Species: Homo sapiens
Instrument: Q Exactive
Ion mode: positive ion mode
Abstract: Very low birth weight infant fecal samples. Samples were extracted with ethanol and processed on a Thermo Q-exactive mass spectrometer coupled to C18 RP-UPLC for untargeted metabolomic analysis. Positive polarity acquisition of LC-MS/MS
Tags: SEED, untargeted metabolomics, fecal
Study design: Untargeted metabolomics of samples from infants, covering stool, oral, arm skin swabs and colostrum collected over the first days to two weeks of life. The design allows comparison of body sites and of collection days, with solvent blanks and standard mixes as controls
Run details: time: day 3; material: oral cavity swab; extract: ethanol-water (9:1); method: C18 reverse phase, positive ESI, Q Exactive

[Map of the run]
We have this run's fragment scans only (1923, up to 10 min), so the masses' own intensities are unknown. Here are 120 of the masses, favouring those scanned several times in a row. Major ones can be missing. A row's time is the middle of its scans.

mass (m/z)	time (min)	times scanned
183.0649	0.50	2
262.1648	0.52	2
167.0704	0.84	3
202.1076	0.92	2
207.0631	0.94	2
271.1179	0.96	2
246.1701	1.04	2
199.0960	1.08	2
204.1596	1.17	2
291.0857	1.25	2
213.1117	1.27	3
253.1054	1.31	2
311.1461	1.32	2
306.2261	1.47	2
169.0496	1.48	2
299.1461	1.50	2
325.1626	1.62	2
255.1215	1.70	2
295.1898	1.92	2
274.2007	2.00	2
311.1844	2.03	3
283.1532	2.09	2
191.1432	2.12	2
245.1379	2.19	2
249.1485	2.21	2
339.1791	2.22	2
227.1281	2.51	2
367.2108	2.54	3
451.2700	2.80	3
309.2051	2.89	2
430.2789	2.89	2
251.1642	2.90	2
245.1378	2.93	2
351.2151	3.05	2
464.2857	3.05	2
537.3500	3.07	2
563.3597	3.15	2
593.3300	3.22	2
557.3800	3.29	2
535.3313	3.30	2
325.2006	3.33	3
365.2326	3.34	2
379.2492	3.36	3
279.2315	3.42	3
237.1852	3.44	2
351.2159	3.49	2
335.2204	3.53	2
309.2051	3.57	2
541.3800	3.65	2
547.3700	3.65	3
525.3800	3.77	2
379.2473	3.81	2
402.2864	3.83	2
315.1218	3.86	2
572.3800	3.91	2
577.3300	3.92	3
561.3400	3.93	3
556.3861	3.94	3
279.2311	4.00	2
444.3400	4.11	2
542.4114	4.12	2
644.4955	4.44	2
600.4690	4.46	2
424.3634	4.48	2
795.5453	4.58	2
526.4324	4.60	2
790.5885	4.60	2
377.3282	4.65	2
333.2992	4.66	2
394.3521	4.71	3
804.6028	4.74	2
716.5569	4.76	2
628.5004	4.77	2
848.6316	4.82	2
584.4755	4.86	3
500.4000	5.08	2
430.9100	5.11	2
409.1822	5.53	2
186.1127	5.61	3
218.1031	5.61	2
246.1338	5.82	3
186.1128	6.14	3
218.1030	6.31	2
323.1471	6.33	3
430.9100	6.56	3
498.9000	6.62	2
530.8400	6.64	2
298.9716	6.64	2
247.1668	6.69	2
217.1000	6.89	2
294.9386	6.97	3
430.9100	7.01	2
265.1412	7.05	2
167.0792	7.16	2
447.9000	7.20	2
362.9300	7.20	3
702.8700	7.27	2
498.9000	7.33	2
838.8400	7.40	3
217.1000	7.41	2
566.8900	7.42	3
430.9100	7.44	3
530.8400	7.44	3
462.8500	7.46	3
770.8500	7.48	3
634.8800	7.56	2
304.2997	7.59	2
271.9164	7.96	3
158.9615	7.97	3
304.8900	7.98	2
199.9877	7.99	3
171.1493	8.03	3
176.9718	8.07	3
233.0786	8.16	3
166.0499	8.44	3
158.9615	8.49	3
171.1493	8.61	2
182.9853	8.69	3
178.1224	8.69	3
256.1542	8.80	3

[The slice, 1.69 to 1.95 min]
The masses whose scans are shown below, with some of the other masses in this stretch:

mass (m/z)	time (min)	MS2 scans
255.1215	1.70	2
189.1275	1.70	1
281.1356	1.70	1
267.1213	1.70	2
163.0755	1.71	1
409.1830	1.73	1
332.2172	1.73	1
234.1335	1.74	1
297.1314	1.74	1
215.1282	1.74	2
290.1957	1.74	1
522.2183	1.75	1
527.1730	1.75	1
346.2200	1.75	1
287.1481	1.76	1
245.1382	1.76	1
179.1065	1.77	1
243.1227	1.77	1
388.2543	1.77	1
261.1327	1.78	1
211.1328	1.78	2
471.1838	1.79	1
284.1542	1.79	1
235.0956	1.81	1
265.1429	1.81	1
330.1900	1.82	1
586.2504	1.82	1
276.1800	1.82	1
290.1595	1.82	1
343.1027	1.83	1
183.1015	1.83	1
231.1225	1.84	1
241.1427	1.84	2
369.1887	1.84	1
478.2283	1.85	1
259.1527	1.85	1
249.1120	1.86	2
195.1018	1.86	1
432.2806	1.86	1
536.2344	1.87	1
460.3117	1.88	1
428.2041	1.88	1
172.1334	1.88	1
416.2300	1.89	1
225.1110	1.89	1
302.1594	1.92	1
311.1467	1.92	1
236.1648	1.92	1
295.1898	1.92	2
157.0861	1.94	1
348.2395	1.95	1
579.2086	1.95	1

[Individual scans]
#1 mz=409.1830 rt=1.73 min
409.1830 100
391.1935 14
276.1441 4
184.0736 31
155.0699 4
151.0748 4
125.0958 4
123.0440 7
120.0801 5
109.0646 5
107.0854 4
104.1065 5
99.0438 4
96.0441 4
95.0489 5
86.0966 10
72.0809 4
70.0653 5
By mass alone: 123.0440 C7H7O2+, 107.0854 C8H11+, 104.1065 C5H14NO+, 86.0966 C5H12N+, 72.0809 C4H10N+, 70.0653 C4H8N+. No formula scored well. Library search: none.

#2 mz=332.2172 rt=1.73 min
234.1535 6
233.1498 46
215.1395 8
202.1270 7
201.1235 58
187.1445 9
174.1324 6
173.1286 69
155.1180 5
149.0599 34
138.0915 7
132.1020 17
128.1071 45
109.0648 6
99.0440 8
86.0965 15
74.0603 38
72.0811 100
Likely formula C15H29N3O5 ([M+H]+, ion C15H30N3O5+). Class: Polypeptides.
Peak formulas, by exact mass: 233.1498 C10H21N2O4+; 215.1395 C10H19N2O3+; 201.1235 C9H17N2O3+; 187.1445 C9H19N2O2+; 173.1286 C8H17N2O2+; 155.1180 C8H15N2O+; 149.0599 C9H9O2+; 138.0915 C8H12NO+; 132.1020 C6H14NO2+; 128.1071 C7H14NO+; 109.0648 C7H9O+; 99.0440 C5H7O2+; 86.0965 C5H12N+; 74.0603 C3H8NO+; 72.0811 C4H10N+
Ranked candidates for C15H29N3O5 [M+H]+: Val-Thr-Leu, CC(C)CC(NC(=O)C(NC(=O)C(N)C(C)C)C(C)O)C(=O)O, p=16%; Val-Thr-Ile, CCC(C)C(NC(=O)C(NC(=O)C(N)C(C)C)C(C)O)C(=O)O, p=6%; not listed, p=78%

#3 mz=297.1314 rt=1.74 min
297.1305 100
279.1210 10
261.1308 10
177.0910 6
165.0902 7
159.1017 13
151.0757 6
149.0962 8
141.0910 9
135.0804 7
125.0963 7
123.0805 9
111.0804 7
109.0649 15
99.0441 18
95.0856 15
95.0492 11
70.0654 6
Precursor loses H2O to 279.1210, C5H8O4 to 165.0902. By mass alone: 159.1017 C8H15O3+, 141.0910 C8H13O2+, 111.0804 C7H11O+, 109.0649 C7H9O+, 99.0441 C5H7O2+, 95.0856 C7H11+, 95.0492 C6H7O+, 70.0654 C4H8N+. No formula scored well. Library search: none.

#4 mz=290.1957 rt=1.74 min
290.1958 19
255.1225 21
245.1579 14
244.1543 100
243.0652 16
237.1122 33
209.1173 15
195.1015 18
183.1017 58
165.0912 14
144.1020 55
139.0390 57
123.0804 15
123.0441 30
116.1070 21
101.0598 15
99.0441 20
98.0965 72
Ion formula probably C14H28NO5+. A better scan would help confirm this.
Peak formulas, by exact mass: 290.1958 C14H28NO5+ precursor; 244.1543 C12H22NO4+; 209.1173 C12H17O3+; 195.1015 C11H15O3+; 144.1020 C7H14NO2+; 139.0390 C7H7O3+; 123.0441 C7H7O2+; 116.1070 C6H14NO+; 101.0598 C5H9O2+; 99.0441 C5H7O2+; 98.0965 C6H12N+

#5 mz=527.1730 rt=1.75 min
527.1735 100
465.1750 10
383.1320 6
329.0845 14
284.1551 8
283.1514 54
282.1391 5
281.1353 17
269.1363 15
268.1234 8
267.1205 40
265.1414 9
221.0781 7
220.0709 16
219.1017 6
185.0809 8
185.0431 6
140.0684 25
Ion formula probably C22H32NaO13+.
Peak formulas, by exact mass: 527.1735 C22H32NaO13+ precursor; 465.1750 C21H30NaO10+; 383.1320 C16H24NaO9+; 329.0845 C12H18NaO9+; 283.1514 C13H24NaO5+; 281.1353 C13H22NaO5+; 269.1363 C12H22NaO5+; 267.1205 C12H20NaO5+; 265.1414 C13H22NaO4+; 221.0781 C10H14NaO4+; 220.0709 C10H13NaO4+•; 219.1017 C13H15O3+; 185.0809 C9H13O4+; 185.0431 C6H10NaO5+

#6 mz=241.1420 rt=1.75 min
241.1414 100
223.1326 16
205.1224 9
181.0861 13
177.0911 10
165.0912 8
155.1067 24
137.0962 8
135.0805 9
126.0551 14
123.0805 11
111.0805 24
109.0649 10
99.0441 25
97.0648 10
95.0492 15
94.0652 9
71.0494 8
Likely formula C11H22O4 ([M+Na]+, ion C11H22NaO4+). This ion alone may not settle the call.
Peak formulas, by exact mass: 241.1414 C11H22NaO4+ precursor; 155.1067 C9H15O2+; 137.0962 C9H13O+; 111.0805 C7H11O+; 109.0649 C7H9O+; 99.0441 C5H7O2+; 97.0648 C6H9O+; 95.0492 C6H7O+; 71.0494 C4H7O+

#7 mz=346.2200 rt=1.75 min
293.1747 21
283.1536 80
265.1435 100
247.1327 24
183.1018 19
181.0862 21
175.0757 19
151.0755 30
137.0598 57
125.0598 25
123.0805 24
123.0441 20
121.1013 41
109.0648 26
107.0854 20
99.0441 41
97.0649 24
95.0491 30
By mass alone: 125.0598 C7H9O2+, 123.0441 C7H7O2+, 109.0648 C7H9O+, 107.0854 C8H11+, 99.0441 C5H7O2+, 97.0649 C6H9O+, 95.0491 C6H7O+. No formula scored well. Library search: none.

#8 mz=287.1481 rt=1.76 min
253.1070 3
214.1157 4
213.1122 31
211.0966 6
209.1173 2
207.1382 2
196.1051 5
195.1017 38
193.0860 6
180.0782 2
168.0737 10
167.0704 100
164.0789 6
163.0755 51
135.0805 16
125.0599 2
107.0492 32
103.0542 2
Likely formula C14H22O6 ([M+H]+, ion C14H23O6+).
Peak formulas, by exact mass: 213.1122 C11H17O4+; 211.0966 C11H15O4+; 195.1017 C11H15O3+; 193.0860 C11H13O3+; 167.0704 C9H11O3+; 107.0492 C7H7O+
Ranked candidates for C14H22O6 [M+H]+: COc1cc(CCCO)cc(OC)c1OC(CO)CO, p=14%; not listed, p=86%

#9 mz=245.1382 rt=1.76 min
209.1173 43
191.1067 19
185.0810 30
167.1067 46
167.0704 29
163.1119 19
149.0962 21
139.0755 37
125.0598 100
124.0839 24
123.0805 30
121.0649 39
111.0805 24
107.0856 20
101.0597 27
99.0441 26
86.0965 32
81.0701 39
Precursor loses 2 H2O to 209.1173, 3 H2O to 191.1067. By mass alone: 125.0598 C7H9O2+, 111.0805 C7H11O+, 107.0856 C8H11+, 101.0597 C5H9O2+, 99.0441 C5H7O2+, 86.0965 C5H12N+, 81.0701 C6H9+. No formula scored well. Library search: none.

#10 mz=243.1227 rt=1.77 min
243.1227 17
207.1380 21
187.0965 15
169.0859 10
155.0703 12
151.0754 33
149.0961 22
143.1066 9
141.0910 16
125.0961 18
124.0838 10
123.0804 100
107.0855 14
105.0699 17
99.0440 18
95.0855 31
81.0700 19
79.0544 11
Likely formula C12H18O5 ([M+H]+, ion C12H19O5+).
Peak formulas, by exact mass: 243.1227 C12H19O5+ precursor; 187.0965 C9H15O4+; 169.0859 C9H13O3+; 155.0703 C8H11O3+; 151.0754 C9H11O2+; 143.1066 C8H15O2+; 141.0910 C8H13O2+; 107.0855 C8H11+; 105.0699 C8H9+; 99.0440 C5H7O2+; 95.0855 C7H11+; 81.0700 C6H9+; 79.0544 C6H7+

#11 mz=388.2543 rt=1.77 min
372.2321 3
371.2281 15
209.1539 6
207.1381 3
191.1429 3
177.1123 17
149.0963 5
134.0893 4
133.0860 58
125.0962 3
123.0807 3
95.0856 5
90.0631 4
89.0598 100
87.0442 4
Likely Octaethylene glycol, OCCOCCOCCOCCOCCOCCOCCOCCO (C16H34O9, [M+NH4]+). Class: Organooxygen compounds.
Peak formulas, by exact mass: 371.2281 C16H35O9+; 209.1539 C13H21O2+; 177.1123 C8H17O4+; 133.0860 C6H13O3+; 95.0856 C7H11+; 89.0598 C4H9O2+
Ranked candidates for C16H34O9 [M+NH4]+: Octaethylene glycol, OCCOCCOCCOCCOCCOCCOCCOCCO, p=88%; not listed, p=12%

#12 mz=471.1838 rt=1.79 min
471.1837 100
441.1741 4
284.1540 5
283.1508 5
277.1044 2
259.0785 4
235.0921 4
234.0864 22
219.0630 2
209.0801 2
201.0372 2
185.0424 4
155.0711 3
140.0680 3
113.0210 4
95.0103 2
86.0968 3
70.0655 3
Precursor loses CH2O to 441.1741. By mass alone: 155.0711 C8H11O3+, 86.0968 C5H12N+, 70.0655 C4H8N+. No formula scored well. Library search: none.

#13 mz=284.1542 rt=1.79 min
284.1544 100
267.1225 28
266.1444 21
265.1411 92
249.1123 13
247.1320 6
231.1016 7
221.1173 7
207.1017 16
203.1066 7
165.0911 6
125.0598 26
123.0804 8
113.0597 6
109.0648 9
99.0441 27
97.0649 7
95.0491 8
By mass alone: 109.0648 C7H9O+, 97.0649 C6H9O+, 95.0491 C6H7O+. No formula scored well. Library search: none.

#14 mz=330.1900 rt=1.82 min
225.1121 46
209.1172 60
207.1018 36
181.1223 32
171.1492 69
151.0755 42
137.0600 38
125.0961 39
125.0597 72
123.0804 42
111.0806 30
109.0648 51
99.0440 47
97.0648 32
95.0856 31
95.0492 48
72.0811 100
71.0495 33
Ion formula probably C16H28NO6+. A better scan would help confirm this.
Peak formulas, by exact mass: 225.1121 C12H17O4+; 209.1172 C12H17O3+; 181.1223 C11H17O2+; 151.0755 C9H11O2+; 137.0600 C8H9O2+; 125.0597 C7H9O2+; 111.0806 C7H11O+; 109.0648 C7H9O+; 99.0440 C5H7O2+; 97.0648 C6H9O+; 95.0856 C7H11+; 95.0492 C6H7O+; 71.0495 C4H7O+

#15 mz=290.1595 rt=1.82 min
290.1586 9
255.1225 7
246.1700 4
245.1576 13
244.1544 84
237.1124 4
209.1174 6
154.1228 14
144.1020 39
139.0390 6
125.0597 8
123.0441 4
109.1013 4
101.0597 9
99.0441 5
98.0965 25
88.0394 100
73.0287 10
Likely formula C13H23NO6 ([M+H]+, ion C13H24NO6+).
Peak formulas, by exact mass: 290.1586 C13H24NO6+ precursor; 255.1225 C13H19O5+; 244.1544 C12H22NO4+; 237.1124 C13H17O4+; 209.1174 C12H17O3+; 154.1228 C9H16NO+; 144.1020 C7H14NO2+; 139.0390 C7H7O3+; 125.0597 C7H9O2+; 101.0597 C5H9O2+; 99.0441 C5H7O2+; 98.0965 C6H12N+; 88.0394 C3H6NO2+; 73.0287 C3H5O2+

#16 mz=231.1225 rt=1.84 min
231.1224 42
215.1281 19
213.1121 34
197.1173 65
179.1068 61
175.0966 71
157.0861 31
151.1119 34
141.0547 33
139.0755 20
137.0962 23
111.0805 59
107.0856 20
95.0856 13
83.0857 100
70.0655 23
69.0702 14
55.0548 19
Level 4: C11H19O5+.
Peak formulas, by exact mass: 231.1224 C11H19O5+ precursor; 213.1121 C11H17O4+; 175.0966 C8H15O4+; 157.0861 C8H13O3+; 151.1119 C10H15O+; 141.0547 C7H9O3+; 139.0755 C8H11O2+; 137.0962 C9H13O+; 111.0805 C7H11O+; 107.0856 C8H11+; 95.0856 C7H11+; 83.0857 C6H11+; 69.0702 C5H9+; 55.0548 C4H7+

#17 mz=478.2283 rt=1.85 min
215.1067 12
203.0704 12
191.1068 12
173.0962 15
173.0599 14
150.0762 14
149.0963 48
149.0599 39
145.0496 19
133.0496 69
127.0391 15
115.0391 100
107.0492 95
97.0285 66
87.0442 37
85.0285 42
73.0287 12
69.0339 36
[M+NH4]+ of C21H32O11; a weak lead is CC(CCc1ccc(O)cc1)OC1OC(COC2OCC(O)(CO)C2O)C(O)C(O)C1O or something close to it.
Peak formulas, by exact mass: 215.1067 C14H15O2+; 203.0704 C12H11O3+; 191.1068 C12H15O2+; 173.0962 C12H13O+; 173.0599 C11H9O2+; 150.0762 C5H12NO4+; 149.0599 C9H9O2+; 145.0496 C6H9O4+; 133.0496 C5H9O4+; 127.0391 C6H7O3+; 115.0391 C5H7O3+; 107.0492 C7H7O+; 97.0285 C5H5O2+; 87.0442 C4H7O2+; 85.0285 C4H5O2+; 73.0287 C3H5O2+; 69.0339 C4H5O+

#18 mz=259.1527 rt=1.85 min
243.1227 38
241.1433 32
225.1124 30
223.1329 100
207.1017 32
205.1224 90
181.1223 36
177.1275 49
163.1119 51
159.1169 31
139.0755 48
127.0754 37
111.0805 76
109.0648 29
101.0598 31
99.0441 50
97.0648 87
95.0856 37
The ion is C13H23O5+.
Peak formulas, by exact mass: 243.1227 C12H19O5+; 241.1433 C13H21O4+; 225.1124 C12H17O4+; 223.1329 C13H19O3+; 207.1017 C12H15O3+; 205.1224 C13H17O2+; 181.1223 C11H17O2+; 177.1275 C12H17O+; 163.1119 C11H15O+; 159.1169 C12H15+; 139.0755 C8H11O2+; 127.0754 C7H11O2+; 111.0805 C7H11O+; 109.0648 C7H9O+; 101.0598 C5H9O2+; 99.0441 C5H7O2+; 97.0648 C6H9O+; 95.0856 C7H11+

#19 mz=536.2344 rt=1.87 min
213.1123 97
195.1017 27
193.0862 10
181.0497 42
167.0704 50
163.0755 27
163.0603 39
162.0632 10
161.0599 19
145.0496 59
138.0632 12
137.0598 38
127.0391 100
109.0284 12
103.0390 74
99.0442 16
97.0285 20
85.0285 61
Likely formula C23H34O13 ([M+NH4]+, ion C23H38NO13+).
Peak formulas, by exact mass: 213.1123 C11H17O4+; 195.1017 C11H15O3+; 193.0862 C11H13O3+; 181.0497 C9H9O4+; 167.0704 C9H11O3+; 163.0755 C10H11O2+; 163.0603 C6H11O5+; 161.0599 C10H9O2+; 145.0496 C6H9O4+; 137.0598 C8H9O2+; 127.0391 C6H7O3+; 109.0284 C6H5O2+; 103.0390 C4H7O3+; 99.0442 C5H7O2+; 97.0285 C5H5O2+; 85.0285 C4H5O2+

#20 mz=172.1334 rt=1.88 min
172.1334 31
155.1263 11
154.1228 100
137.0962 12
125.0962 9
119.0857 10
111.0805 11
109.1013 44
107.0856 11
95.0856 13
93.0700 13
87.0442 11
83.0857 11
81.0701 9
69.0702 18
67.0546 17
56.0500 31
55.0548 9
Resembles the [M+H]+ spectrum of gamma-Decalactone (CCCCCCC1CCC(=O)O1, m/z 171.1380); the precursor differs by +N -CH. Ion C9H18NO2+, neutral C9H17NO2. The link is tentative.
Peak formulas, by exact mass: 172.1334 C9H18NO2+ precursor; 154.1228 C9H16NO+; 119.0857 C9H11+; 111.0805 C7H11O+; 109.1013 C8H13+; 107.0856 C8H11+; 95.0856 C7H11+; 93.0700 C7H9+; 83.0857 C6H11+; 81.0701 C6H9+; 69.0702 C5H9+; 67.0546 C5H7+; 56.0500 C3H6N+; 55.0548 C4H7+

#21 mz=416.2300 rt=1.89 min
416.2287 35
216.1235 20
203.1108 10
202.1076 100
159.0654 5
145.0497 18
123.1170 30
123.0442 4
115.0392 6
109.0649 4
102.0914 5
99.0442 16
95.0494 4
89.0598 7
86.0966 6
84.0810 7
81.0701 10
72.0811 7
Likely formula C20H33NO8 ([M+H]+, ion C20H34NO8+).
Peak formulas, by exact mass: 416.2287 C20H34NO8+ precursor; 216.1235 C10H18NO4+; 202.1076 C9H16NO4+; 159.0654 C7H11O4+; 145.0497 C6H9O4+; 123.1170 C9H15+; 123.0442 C7H7O2+; 115.0392 C5H7O3+; 109.0649 C7H9O+; 102.0914 C5H12NO+; 99.0442 C5H7O2+; 95.0494 C6H7O+; 89.0598 C4H9O2+; 86.0966 C5H12N+; 84.0810 C5H10N+; 81.0701 C6H9+; 72.0811 C4H10N+
Ranked candidates for C20H33NO8 [M+H]+: COC(=O)CCC(=O)OC1CC(C)(C)N(CCOC(=O)CCC(=O)O)C(C)(C)C1 (in silico), p=21%; not listed, p=79%

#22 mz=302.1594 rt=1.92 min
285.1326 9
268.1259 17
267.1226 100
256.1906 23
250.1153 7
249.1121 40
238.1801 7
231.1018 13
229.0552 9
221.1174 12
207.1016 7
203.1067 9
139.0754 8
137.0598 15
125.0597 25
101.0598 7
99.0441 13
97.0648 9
Likely formula C14H20O6 ([M+NH4]+, ion C14H24NO6+).
Peak formulas, by exact mass: 285.1326 C14H21O6+; 267.1226 C14H19O5+; 249.1121 C14H17O4+; 231.1018 C14H15O3+; 221.1174 C13H17O3+; 207.1016 C12H15O3+; 203.1067 C13H15O2+; 139.0754 C8H11O2+; 137.0598 C8H9O2+; 125.0597 C7H9O2+; 101.0598 C5H9O2+; 99.0441 C5H7O2+; 97.0648 C6H9O+

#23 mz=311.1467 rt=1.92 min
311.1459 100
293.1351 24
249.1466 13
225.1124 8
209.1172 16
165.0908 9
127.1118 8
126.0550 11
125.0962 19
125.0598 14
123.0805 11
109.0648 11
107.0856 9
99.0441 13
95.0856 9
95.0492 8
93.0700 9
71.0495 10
Likely formula C14H24O6 ([M+Na]+, ion C14H24NaO6+).
Peak formulas, by exact mass: 311.1459 C14H24NaO6+ precursor; 293.1351 C14H22NaO5+; 249.1466 C13H22NaO3+; 225.1124 C12H17O4+; 209.1172 C12H17O3+; 165.0908 C10H13O2+; 127.1118 C8H15O+; 125.0598 C7H9O2+; 109.0648 C7H9O+; 107.0856 C8H11+; 99.0441 C5H7O2+; 95.0856 C7H11+; 95.0492 C6H7O+; 93.0700 C7H9+; 71.0495 C4H7O+

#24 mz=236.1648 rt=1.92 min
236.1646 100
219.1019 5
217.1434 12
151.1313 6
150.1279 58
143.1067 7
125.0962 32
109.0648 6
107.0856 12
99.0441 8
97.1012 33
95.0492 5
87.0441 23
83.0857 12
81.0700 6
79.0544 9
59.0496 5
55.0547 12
The ion is C14H22NO2+.
Peak formulas, by exact mass: 236.1646 C14H22NO2+ precursor; 150.1279 C10H16N+; 143.1067 C8H15O2+; 109.0648 C7H9O+; 107.0856 C8H11+; 99.0441 C5H7O2+; 97.1012 C7H13+; 95.0492 C6H7O+; 87.0441 C4H7O2+; 83.0857 C6H11+; 81.0700 C6H9+; 79.0544 C6H7+; 59.0496 C3H7O+; 55.0547 C4H7+

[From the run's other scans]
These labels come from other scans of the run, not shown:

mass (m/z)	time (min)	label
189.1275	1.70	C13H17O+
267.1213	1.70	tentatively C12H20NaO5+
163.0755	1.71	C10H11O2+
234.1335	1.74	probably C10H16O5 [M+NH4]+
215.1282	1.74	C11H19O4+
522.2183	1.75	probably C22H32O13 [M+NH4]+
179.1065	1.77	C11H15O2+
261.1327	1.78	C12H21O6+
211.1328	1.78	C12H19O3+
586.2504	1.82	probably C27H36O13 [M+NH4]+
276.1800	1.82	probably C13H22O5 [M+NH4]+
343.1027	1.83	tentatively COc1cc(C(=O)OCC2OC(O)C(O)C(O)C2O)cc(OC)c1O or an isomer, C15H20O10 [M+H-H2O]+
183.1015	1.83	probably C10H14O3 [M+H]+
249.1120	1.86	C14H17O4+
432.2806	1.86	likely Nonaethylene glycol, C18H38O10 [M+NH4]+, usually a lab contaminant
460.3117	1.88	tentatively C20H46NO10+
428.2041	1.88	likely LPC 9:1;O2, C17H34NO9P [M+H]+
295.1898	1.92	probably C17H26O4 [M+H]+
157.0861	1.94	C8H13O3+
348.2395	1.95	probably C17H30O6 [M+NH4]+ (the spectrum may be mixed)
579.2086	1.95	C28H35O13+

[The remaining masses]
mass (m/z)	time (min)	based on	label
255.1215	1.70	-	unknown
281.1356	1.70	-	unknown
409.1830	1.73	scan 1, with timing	probably [M+K]+ of the molecule that gives 388.2543 (likely Octaethylene glycol), usually a lab contaminant
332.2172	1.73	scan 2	probably C15H29N3O5 [M+H]+
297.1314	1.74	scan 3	unknown
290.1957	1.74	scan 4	tentatively C14H28NO5+
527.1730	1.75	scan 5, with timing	probably [M+Na]+ of the molecule that gives 522.2183 (C22H32O13)
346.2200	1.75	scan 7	unknown
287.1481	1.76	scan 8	probably C14H22O6 [M+H]+
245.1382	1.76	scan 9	unknown
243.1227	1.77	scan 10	probably C12H18O5 [M+H]+
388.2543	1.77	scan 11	likely Octaethylene glycol, C16H34O9 [M+NH4]+, usually a lab contaminant
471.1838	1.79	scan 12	unknown
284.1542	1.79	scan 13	unknown
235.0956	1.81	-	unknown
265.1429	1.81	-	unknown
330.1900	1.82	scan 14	tentatively C16H28NO6+
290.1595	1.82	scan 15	probably C13H23NO6 [M+H]+
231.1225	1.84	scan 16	C11H19O5+
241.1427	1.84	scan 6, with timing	probably C11H22O4 [M+Na]+, though it may just be [M+H-H2O]+ of the molecule that gives 276.1800 (C13H22O5)
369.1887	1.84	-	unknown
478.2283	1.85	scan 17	tentatively CC(CCc1ccc(O)cc1)OC1OC(COC2OCC(O)(CO)C2O)C(O)C(O)C1O or an isomer, C21H32O11 [M+NH4]+
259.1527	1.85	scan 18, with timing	probably [M+H]+ of the molecule that gives 276.1800 (C13H22O5)
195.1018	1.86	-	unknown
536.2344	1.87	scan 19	probably C23H34O13 [M+NH4]+
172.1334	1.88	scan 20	probably C9H17NO2 [M+H]+
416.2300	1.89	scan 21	probably C20H33NO8 [M+H]+
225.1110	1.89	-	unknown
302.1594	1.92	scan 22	probably C14H20O6 [M+NH4]+
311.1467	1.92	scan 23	probably C14H24O6 [M+Na]+
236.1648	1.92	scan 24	C14H22NO2+

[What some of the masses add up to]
- At 1.75 min, 2 masses probably come from one molecule, C22H32O13: 522.2183 [M+NH4]+ and 527.1730 [M+Na]+.
- At 1.77 min, 2 masses probably come from one molecule, likely Octaethylene glycol (C16H34O9), usually a lab contaminant: 388.2543 [M+NH4]+ and 409.1830 [M+K]+.
- At 1.82 min, 2 masses probably come from one molecule, C13H22O5: 276.1800 [M+NH4]+ and 259.1527 [M+H]+.